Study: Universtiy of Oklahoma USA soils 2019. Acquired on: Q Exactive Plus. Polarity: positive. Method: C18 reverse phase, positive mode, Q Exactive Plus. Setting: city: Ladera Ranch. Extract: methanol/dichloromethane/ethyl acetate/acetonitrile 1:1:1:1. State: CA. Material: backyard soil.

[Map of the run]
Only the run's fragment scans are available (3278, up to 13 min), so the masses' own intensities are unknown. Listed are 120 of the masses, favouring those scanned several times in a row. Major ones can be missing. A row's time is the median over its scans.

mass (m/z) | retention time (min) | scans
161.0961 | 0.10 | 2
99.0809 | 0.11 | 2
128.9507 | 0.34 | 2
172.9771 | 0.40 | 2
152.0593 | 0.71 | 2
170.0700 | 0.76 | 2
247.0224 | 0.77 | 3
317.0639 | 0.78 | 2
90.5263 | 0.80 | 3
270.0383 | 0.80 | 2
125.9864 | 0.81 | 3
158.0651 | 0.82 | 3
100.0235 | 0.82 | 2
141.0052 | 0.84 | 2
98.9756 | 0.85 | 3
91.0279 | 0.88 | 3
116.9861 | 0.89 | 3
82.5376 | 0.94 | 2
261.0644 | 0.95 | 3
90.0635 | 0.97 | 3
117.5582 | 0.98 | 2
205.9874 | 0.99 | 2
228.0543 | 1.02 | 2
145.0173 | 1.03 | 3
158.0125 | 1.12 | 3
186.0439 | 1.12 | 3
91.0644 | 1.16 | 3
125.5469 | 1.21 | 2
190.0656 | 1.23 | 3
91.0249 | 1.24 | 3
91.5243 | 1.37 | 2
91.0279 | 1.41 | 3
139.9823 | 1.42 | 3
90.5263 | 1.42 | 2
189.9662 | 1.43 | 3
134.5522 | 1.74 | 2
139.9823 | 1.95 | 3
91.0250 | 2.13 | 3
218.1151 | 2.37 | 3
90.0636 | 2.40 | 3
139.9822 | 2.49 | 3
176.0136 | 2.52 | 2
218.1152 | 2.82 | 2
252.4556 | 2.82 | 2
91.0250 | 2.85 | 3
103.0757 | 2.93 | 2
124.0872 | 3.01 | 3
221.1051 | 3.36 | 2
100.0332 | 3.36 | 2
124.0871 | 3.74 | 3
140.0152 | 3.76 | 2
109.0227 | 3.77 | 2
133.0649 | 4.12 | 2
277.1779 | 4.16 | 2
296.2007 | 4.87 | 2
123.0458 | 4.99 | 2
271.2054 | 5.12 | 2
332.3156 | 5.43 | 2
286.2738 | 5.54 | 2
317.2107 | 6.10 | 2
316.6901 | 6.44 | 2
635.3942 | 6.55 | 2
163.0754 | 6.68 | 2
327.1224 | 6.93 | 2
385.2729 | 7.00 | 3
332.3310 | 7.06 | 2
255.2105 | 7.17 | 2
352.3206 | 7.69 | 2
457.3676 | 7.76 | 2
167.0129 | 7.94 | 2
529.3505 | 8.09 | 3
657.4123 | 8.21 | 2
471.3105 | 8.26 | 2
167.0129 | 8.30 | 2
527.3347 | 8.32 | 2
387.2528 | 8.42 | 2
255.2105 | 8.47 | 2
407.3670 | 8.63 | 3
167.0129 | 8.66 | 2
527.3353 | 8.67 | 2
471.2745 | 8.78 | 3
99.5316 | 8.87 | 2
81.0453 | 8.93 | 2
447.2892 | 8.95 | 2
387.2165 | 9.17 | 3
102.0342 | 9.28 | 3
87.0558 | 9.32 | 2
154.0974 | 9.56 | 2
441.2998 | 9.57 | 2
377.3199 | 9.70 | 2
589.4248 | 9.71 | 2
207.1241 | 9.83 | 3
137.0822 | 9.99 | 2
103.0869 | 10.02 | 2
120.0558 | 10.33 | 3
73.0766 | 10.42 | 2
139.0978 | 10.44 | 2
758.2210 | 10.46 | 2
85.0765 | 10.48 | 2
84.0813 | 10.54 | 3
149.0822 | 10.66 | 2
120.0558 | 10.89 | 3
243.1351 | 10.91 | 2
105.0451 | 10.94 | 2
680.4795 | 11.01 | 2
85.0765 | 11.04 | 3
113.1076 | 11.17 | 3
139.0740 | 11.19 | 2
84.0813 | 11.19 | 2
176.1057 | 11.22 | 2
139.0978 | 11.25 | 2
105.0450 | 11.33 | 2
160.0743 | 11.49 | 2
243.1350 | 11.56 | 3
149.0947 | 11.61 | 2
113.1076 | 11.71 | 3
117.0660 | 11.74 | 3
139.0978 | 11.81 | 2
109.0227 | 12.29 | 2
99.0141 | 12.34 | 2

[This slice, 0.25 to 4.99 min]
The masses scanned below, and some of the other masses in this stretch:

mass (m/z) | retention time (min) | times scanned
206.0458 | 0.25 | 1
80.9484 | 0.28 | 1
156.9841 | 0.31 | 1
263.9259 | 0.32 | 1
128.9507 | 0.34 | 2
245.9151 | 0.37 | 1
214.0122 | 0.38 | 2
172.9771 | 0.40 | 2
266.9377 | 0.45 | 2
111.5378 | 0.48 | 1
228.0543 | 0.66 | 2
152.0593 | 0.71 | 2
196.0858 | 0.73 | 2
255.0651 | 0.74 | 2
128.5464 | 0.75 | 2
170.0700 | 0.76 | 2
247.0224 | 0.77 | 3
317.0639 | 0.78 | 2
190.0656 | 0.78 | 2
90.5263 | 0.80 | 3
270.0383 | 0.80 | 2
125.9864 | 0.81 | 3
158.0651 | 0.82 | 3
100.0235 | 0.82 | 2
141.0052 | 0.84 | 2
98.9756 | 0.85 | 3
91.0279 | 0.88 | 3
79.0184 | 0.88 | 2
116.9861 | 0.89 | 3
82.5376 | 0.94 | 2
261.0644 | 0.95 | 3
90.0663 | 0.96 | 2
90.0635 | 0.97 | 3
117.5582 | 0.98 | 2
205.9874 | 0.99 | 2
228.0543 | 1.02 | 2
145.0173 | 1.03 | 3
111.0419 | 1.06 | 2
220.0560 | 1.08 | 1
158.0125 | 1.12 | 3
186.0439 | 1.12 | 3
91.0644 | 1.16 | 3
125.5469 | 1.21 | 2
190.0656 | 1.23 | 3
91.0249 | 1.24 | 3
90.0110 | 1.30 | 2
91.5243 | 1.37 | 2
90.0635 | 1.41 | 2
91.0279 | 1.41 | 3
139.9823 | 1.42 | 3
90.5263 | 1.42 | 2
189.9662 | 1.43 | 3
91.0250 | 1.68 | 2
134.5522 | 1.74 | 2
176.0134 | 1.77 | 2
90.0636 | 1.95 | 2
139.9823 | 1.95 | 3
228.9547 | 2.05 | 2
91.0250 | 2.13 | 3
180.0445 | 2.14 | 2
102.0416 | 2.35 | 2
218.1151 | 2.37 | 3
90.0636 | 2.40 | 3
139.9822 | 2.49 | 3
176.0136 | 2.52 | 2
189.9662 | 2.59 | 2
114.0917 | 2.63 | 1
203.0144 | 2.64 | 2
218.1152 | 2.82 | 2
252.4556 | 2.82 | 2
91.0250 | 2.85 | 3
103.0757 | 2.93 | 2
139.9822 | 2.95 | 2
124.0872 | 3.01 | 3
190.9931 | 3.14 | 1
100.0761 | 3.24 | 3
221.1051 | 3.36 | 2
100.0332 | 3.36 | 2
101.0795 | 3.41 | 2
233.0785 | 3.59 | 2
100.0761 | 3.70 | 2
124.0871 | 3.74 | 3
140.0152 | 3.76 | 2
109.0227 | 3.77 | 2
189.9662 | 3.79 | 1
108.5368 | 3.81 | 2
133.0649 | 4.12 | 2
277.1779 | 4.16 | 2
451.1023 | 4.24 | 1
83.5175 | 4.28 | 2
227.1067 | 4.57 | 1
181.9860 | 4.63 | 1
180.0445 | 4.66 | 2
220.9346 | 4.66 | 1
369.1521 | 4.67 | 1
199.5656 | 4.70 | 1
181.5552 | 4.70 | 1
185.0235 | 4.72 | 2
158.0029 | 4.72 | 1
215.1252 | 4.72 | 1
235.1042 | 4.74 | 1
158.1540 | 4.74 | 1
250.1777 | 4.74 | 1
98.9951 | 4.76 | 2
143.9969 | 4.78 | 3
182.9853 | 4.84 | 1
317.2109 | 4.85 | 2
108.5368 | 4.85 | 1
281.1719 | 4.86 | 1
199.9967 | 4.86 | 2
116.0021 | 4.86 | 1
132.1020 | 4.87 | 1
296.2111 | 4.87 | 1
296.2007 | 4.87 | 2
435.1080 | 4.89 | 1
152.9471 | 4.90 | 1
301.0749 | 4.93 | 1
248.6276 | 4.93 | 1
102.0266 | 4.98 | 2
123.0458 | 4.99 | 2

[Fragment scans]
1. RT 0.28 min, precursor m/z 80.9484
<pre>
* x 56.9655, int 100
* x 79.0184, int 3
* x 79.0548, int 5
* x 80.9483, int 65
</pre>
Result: Reads as inorganic or metal-containing ion. Estimated probability 0.80.

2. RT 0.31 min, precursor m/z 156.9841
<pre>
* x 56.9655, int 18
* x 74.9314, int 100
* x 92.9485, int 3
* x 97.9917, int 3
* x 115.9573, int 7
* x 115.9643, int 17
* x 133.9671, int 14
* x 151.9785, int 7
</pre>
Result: Reads as inorganic or metal-containing ion. Estimated probability 0.80.

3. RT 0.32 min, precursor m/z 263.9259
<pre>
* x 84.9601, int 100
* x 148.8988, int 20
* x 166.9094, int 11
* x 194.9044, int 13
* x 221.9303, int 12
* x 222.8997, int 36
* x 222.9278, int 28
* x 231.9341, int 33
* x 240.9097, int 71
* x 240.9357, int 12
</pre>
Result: Reads as inorganic or metal-containing ion. Estimated probability 0.80.

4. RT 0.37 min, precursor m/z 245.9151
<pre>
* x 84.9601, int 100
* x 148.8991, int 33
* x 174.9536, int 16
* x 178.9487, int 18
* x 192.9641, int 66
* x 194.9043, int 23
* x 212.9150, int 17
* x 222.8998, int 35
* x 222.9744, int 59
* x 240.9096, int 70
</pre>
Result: Reads as inorganic or metal-containing ion. Estimated probability 0.80.

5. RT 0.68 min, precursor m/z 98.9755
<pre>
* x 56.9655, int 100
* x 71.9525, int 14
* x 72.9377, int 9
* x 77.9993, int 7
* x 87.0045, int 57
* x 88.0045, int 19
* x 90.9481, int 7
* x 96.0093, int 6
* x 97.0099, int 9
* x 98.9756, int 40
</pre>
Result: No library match. No formula scored well. Mass differences fit C2H2O to 56.9655.

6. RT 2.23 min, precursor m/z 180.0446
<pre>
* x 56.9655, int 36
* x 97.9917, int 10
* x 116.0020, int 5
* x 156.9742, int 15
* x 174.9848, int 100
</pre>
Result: Probably not a sample metabolite as such: calcium adduct ion, CaC6H10N3O+. Estimated probability 0.59.

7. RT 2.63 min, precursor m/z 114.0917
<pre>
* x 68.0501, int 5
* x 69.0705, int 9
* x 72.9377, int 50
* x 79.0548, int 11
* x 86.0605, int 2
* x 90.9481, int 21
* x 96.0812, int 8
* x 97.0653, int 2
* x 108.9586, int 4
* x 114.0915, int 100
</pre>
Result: Likely formula C6H11NO ([M+H]+, ion C6H12NO+).

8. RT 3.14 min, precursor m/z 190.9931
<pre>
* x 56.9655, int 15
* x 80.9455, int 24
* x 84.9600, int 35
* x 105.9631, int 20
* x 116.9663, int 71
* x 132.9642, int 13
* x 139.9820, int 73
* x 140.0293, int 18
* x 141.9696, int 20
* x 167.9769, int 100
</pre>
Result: Reads as inorganic or metal-containing ion. Estimated probability 0.80.

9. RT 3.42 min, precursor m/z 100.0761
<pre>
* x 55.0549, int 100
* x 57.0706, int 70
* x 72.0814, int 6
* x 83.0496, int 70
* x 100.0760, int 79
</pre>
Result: The ion is C5H10NO+. Estimated probability 1.00.
Fragment ions: 55.0549 C4H7+ (loss of CH3NO); 57.0706 C4H9+ (loss of HNCO); 72.0814 C4H10N+ (loss of CO); 83.0496 C5H7O+ (loss of NH3); 100.0760 precursor

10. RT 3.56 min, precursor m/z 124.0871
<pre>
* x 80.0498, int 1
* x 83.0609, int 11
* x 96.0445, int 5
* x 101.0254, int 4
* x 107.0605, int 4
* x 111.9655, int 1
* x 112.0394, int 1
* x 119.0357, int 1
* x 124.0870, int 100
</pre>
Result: The ion is C6H10N3+. Estimated probability 1.00. Likely class: Diazines.
Fragment ions: 80.0498 C5H6N+ (loss of CH4N2); 83.0609 C4H7N2+ (loss of C2H3N); 107.0605 C6H7N2+ (loss of NH3); 124.0870 precursor

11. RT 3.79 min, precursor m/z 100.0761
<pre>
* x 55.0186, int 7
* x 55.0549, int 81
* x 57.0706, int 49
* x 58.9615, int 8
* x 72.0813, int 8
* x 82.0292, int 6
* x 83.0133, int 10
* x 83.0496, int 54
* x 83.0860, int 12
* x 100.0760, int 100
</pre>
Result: The ion is C5H10NO+. Estimated probability 1.00.
Fragment ions: 55.0186 C3H3O+ (loss of C2H7N); 55.0549 C4H7+ (loss of CH3NO); 57.0706 C4H9+ (loss of HNCO); 72.0813 C4H10N+ (loss of CO); 83.0496 C5H7O+ (loss of NH3); 100.0760 precursor

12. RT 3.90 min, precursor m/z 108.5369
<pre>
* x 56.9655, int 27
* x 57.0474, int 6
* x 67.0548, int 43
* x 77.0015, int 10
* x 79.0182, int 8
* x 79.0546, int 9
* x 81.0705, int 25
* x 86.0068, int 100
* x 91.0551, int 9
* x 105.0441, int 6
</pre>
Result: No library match. No formula scored well.

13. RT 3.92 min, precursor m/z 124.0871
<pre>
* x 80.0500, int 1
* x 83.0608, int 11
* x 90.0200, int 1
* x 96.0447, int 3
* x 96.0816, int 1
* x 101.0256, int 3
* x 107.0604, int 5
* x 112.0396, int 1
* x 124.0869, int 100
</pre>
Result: The ion is C6H10N3+. Estimated probability 1.00. Likely class: Diazines.
Fragment ions: 80.0500 C5H6N+ (loss of CH4N2); 83.0608 C4H7N2+ (loss of C2H3N); 107.0604 C6H7N2+ (loss of NH3); 124.0869 precursor

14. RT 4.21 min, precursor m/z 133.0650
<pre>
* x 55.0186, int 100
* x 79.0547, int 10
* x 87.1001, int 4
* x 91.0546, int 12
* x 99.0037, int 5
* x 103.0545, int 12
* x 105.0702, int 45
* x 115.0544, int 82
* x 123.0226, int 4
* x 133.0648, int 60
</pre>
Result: C9H8O, seen as [M+H]+. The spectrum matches cinnamaldehyde, O=CC=Cc1ccccc1 (MSI level 2).
Fragment ions: 55.0186 C3H3O+ (loss of C6H6); 79.0547 C6H7+ (piece *c1ccccc1); 91.0546 C7H7+ benzyl/tropylium; 103.0545 C8H7+ (loss of CH2O); 105.0702 C8H9+ (loss of CO); 115.0544 C9H7+ (loss of H2O); 133.0648 precursor

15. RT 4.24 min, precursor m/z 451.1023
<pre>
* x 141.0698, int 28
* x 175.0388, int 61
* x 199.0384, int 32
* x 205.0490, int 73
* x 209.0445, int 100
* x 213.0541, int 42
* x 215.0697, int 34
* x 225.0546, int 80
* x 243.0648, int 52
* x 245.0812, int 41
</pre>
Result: Tentative composition C24H19O9+. Estimated probability 0.55.
Fragment ions: 141.0698 C11H9+; 175.0388 C10H7O3+; 199.0384 C12H7O3+; 205.0490 C11H9O4+; 209.0445 C10H9O5+; 213.0541 C13H9O3+; 215.0697 C13H11O3+; 225.0546 C14H9O3+; 243.0648 C14H11O4+; 245.0812 C14H13O4+

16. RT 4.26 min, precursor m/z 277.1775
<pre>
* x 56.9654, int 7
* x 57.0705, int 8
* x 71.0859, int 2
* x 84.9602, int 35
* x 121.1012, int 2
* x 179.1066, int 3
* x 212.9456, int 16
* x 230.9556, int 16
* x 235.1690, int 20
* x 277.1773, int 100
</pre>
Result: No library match. No formula scored well. Small ions: 121.1012 C9H13+, 71.0859 C5H11+, 57.0705 C4H9+.

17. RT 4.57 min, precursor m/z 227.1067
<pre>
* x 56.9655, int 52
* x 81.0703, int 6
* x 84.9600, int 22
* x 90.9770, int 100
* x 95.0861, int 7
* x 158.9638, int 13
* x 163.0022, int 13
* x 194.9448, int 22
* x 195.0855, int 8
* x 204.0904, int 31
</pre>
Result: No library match. No formula scored well. Small ions: 95.0861 C7H11+, 81.0703 C6H9+.

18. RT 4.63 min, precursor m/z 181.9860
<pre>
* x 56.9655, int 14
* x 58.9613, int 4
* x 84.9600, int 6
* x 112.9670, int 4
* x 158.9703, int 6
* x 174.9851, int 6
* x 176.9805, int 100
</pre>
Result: Reads as inorganic or metal-containing ion. Estimated probability 0.80.

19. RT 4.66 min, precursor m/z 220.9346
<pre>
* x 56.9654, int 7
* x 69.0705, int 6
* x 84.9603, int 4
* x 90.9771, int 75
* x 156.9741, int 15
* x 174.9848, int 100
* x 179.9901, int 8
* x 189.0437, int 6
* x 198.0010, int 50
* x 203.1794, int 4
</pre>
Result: Reads as inorganic or metal-containing ion. Estimated probability 0.80.

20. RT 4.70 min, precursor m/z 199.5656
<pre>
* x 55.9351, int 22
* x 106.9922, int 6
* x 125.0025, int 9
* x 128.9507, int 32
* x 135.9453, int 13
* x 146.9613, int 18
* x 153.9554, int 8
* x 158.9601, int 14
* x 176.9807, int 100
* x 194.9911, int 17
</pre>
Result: Reads as inorganic or metal-containing ion. Estimated probability 0.80.

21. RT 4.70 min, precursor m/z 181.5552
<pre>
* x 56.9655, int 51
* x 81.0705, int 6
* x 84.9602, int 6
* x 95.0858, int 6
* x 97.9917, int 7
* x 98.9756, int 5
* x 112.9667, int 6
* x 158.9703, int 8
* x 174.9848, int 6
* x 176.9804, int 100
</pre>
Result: Reads as inorganic or metal-containing ion. Estimated probability 0.80.

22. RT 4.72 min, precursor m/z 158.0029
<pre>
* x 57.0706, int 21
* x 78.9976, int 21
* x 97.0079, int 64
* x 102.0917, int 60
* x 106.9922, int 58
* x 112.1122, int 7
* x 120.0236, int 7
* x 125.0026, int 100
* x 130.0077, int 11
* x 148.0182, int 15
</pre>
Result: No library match. No formula scored well. Mass differences fit CO to 130.0077.

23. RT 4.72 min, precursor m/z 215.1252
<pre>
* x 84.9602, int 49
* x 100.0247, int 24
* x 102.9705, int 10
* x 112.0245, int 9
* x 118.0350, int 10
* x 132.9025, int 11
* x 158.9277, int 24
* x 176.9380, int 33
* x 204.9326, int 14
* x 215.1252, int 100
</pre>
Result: Reads as inorganic or metal-containing ion. This scan alone may not settle the call. Estimated probability 0.78.

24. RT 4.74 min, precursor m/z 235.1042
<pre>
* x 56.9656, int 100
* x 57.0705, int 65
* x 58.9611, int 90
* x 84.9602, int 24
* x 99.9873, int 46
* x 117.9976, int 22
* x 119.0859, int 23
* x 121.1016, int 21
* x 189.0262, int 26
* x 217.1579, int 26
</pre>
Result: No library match. No formula scored well. Small ions: 57.0705 C4H9+.

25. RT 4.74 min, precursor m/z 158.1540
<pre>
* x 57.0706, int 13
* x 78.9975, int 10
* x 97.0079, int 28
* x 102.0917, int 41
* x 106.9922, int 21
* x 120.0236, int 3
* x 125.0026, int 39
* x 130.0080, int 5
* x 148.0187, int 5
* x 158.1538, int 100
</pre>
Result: Likely formula C9H19NO ([M+H]+, ion C9H20NO+).

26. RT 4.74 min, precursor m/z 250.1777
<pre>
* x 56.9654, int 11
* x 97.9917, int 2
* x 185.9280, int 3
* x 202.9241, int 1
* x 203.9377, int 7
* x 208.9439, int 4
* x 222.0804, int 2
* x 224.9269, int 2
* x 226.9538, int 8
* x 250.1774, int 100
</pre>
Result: The ion is C13H25NNaO2+. Another ion of the same compound would help confirm this.

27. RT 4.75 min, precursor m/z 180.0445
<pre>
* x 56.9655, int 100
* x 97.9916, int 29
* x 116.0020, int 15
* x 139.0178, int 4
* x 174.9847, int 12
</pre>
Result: Probably not a sample metabolite as such: calcium adduct ion, CaC6H10N3O+. Estimated probability 0.59.

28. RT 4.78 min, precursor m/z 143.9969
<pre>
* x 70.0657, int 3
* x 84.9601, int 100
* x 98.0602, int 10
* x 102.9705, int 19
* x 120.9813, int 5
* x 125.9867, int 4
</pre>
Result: Probably not a sample metabolite as such: calcium adduct ion, CaC4H5N2Na+. Estimated probability 0.80.

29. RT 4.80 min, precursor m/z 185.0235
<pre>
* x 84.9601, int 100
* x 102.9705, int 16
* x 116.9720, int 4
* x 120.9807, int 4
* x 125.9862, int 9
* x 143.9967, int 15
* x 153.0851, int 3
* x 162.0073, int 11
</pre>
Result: Probably not a sample metabolite as such: calcium adduct ion, CaC5H9N2O3+. Estimated probability 0.93.

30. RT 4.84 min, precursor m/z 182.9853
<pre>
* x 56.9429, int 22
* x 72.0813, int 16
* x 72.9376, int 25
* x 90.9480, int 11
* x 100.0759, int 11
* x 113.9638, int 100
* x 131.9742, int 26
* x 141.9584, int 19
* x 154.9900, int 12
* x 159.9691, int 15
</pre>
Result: Reads as inorganic or metal-containing ion. Estimated probability 0.80.

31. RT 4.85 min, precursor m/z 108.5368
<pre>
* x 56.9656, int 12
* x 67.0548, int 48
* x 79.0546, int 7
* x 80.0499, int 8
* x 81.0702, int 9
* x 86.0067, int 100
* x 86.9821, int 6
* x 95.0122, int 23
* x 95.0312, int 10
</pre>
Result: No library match. No formula scored well.

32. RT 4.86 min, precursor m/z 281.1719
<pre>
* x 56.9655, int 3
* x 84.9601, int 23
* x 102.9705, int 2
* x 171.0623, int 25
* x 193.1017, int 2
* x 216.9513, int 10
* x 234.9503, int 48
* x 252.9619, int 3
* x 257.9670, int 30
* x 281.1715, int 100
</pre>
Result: Reads as inorganic or metal-containing ion. Estimated probability 0.80.

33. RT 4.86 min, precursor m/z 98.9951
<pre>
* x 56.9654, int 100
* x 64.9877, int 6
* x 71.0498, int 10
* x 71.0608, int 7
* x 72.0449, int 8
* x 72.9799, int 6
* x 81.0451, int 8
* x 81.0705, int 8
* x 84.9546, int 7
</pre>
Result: Reads as inorganic or metal-containing ion. This scan alone may not settle the call. Estimated probability 0.78.

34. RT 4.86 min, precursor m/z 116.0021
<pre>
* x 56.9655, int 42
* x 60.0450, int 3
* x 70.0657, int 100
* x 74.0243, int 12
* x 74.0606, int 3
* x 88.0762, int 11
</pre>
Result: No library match. No formula scored well.

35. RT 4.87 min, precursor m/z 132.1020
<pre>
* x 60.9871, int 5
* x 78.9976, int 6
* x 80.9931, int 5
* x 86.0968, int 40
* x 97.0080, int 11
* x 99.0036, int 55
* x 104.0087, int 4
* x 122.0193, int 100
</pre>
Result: The ion is C6H14NO2+. Some main peaks are unassigned, so the spectrum may be mixed.

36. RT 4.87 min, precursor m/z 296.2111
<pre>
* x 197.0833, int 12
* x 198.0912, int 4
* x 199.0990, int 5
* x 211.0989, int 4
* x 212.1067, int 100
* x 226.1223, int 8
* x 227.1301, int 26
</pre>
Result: Tentative composition C19H26N3+. This scan alone may not settle the call.

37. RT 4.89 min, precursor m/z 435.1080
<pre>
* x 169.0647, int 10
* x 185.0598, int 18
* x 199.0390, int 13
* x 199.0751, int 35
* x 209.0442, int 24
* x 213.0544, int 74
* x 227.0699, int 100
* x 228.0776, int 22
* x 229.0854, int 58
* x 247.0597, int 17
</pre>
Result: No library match. Tentative formulas, best first: C24H19O8+ 0.84. Under C24H19O8+: assigned product ions: 247.0597 C13H11O5+, 229.0854 C14H13O3+, 227.0699 C14H11O3+, 213.0544 C13H9O3+, 209.0442 C10H9O5+, 199.0751 C13H11O2+, 199.0390 C12H7O3+, 185.0598 C12H9O2+, 169.0647 C12H9O+.

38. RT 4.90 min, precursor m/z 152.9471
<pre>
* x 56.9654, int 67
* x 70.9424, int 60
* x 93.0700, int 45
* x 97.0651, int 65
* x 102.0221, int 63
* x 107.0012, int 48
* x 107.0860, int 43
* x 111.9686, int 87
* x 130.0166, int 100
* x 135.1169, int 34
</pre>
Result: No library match. No formula scored well.

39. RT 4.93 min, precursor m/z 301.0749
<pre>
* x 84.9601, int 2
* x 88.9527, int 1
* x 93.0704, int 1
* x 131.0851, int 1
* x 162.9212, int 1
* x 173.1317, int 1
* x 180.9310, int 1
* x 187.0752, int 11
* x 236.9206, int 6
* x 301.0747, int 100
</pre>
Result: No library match. No formula scored well. Small ions: 131.0851 C10H11+, 93.0704 C7H9+.

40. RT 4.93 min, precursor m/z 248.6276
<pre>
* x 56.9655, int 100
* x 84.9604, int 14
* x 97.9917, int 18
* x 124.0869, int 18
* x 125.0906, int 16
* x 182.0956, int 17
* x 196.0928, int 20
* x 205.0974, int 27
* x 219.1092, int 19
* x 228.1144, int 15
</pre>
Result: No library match. No formula scored well.

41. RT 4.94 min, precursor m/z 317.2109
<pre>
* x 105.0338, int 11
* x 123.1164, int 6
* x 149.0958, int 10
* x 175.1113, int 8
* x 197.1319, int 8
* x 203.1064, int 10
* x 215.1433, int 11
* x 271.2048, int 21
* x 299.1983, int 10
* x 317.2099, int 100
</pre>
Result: Likely formula C20H28O3 ([M+H]+, ion C20H29O3+). Estimated probability 0.82.
Fragment ions: 105.0338 C7H5O+; 123.1164 C9H15+ (loss of C11H14O3); 149.0958 C10H13O+ (loss of C10H16O2); 175.1113 C12H15O+ (loss of C8H14O2); 197.1319 C15H17+ (loss of C5H12O3); 203.1064 C13H15O2+ (loss of C7H14O); 215.1433 C15H19O+ (loss of C5H10O2); 317.2099 precursor
Structure candidates, most likely first: 7-oxo-13-epi-pimara-8,15-dien-18-oic acid, C=CC1(C)CCC2=C(C1)C(=O)CC1C(C)(C(=O)O)CCCC21C as [M+H]+: 0.14; CC(C)C1(O)C=C2C(=O)CC3C(C)(C(=O)O)CCCC3(C)C2CC1 as [M+H-H2O]+: 0.11; CC(C)c1ccc2c(c1)C(O)CC1C(C)(C(=O)O)CCCC21C as [M+H]+: 0.07; C=CC1(C)CCC2=C(CCC3C(C)(C(=O)O)CCCC23C)C1=O as [M+H]+: 0.05; C=C1C(=O)C23CCC4C(C)(C(=O)O)CCCC4(C)C2CCC1C3 as [M+H]+: 0.04; something else: 0.59

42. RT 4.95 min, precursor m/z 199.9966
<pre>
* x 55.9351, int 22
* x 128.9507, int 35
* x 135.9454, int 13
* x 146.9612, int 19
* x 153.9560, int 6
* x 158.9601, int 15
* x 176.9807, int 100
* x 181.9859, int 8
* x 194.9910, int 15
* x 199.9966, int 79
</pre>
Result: Reads as inorganic or metal-containing ion. Estimated probability 0.80.

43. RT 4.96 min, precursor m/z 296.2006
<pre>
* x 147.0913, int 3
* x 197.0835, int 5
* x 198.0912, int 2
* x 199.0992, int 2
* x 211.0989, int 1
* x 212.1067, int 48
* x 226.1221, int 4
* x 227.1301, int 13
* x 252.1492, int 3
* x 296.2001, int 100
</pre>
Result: The ion is C20H26NO+. Estimated probability 1.00.
Fragment ions: 197.0835 C13H11NO+•; 212.1067 C14H14NO+ (loss of C6H12); 226.1221 C15H16NO+ (loss of C5H10); 227.1301 C15H17NO+•; 296.2001 precursor

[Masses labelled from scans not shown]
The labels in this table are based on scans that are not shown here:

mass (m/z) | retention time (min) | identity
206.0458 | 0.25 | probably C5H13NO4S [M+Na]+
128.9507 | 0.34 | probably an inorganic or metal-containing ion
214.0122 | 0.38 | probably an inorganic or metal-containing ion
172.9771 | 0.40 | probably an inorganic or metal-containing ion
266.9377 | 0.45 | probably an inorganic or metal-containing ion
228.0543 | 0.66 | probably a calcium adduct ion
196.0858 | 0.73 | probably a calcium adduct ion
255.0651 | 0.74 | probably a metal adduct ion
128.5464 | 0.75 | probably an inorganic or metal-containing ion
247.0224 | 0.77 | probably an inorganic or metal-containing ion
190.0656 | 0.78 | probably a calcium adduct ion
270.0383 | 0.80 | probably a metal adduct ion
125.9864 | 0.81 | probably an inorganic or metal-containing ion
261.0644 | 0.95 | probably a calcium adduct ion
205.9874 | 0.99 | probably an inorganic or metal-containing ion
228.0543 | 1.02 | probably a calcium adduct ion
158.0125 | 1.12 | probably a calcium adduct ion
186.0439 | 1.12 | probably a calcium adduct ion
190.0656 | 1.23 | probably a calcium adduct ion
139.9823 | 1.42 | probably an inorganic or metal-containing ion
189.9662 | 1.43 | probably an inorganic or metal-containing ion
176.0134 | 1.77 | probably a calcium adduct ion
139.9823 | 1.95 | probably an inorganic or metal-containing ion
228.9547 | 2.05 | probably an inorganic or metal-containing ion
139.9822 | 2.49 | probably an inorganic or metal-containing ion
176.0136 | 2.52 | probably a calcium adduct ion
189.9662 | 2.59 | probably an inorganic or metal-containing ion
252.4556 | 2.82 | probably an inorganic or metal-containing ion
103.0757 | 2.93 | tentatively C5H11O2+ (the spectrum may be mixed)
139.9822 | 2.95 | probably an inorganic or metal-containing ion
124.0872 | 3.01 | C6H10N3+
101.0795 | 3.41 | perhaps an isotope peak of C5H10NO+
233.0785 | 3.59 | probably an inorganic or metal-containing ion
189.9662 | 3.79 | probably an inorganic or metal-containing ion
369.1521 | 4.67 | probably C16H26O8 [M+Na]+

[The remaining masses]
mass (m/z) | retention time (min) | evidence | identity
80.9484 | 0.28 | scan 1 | probably an inorganic or metal-containing ion
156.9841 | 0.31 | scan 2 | probably an inorganic or metal-containing ion
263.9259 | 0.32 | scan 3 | probably an inorganic or metal-containing ion
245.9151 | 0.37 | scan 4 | probably an inorganic or metal-containing ion
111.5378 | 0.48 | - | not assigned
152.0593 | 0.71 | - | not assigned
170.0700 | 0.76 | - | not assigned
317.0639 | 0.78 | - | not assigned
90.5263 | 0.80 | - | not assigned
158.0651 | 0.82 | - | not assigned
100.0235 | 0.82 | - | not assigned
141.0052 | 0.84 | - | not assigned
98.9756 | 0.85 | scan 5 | not assigned
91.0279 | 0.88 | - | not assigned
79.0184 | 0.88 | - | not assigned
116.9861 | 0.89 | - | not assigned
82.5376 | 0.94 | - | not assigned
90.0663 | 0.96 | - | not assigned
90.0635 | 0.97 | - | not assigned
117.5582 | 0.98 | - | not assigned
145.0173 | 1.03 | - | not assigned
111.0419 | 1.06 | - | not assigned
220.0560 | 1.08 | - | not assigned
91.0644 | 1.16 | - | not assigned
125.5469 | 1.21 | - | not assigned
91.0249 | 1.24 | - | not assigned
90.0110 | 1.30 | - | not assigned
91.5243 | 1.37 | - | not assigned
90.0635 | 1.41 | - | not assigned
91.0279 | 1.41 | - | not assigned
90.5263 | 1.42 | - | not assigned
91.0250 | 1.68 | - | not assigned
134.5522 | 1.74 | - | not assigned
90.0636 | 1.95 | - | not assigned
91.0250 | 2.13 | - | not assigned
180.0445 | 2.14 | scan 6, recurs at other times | probably a calcium adduct ion (perhaps background, or a peak's tail)
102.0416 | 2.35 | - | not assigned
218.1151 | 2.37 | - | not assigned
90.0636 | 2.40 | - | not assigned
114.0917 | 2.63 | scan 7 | probably C6H11NO [M+H]+
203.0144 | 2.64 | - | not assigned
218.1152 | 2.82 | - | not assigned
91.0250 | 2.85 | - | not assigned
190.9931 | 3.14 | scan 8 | probably an inorganic or metal-containing ion
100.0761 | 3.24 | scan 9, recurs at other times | C5H10NO+ (perhaps background, or a peak's tail)
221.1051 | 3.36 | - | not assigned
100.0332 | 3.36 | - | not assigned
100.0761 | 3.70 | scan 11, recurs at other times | C5H10NO+ (perhaps background, or a peak's tail)
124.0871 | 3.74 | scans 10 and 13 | C6H10N3+
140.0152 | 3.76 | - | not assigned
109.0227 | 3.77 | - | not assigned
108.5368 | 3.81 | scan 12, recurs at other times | not assigned (perhaps background, or a peak's tail)
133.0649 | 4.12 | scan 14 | putatively cinnamaldehyde, C9H8O [M+H]+
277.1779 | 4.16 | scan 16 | not assigned
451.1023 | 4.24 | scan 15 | tentatively C24H19O9+
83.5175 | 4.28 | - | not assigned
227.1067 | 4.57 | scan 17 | not assigned
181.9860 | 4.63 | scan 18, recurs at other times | probably an inorganic or metal-containing ion (perhaps background, or a peak's tail)
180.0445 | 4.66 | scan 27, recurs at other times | probably a calcium adduct ion (perhaps background, or a peak's tail)
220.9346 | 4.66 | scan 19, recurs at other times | probably an inorganic or metal-containing ion (perhaps background, or a peak's tail)
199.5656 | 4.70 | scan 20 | probably an inorganic or metal-containing ion
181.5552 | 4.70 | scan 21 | probably an inorganic or metal-containing ion
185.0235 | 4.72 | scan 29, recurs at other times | probably a calcium adduct ion (perhaps background, or a peak's tail)
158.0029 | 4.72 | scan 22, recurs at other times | not assigned (perhaps background, or a peak's tail)
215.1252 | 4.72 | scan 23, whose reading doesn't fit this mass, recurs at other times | not assigned (perhaps background, or a peak's tail)
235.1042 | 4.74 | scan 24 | not assigned
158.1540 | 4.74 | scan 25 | probably C9H19NO [M+H]+
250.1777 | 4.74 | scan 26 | probably C13H25NNaO2+
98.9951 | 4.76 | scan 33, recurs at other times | probably an inorganic or metal-containing ion (perhaps background, or a peak's tail)
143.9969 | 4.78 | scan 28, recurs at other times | probably a calcium adduct ion (perhaps background, or a peak's tail)
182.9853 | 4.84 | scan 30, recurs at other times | probably an inorganic or metal-containing ion (perhaps background, or a peak's tail)
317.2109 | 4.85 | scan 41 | probably C20H28O3 [M+H]+
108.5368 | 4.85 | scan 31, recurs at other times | not assigned (perhaps background, or a peak's tail)
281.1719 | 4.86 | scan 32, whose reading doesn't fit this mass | not assigned
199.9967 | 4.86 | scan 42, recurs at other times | probably an inorganic or metal-containing ion (perhaps background, or a peak's tail)
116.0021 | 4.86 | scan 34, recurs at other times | not assigned (perhaps background, or a peak's tail)
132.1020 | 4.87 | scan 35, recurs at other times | probably C6H14NO2+ (the spectrum may be mixed) (perhaps background, or a peak's tail)
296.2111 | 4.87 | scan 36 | tentatively C19H26N3+
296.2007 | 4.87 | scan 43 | C20H26NO+
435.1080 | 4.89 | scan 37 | not assigned
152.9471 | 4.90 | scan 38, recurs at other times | not assigned (perhaps background, or a peak's tail)
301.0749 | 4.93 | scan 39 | not assigned
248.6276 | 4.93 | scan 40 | not assigned
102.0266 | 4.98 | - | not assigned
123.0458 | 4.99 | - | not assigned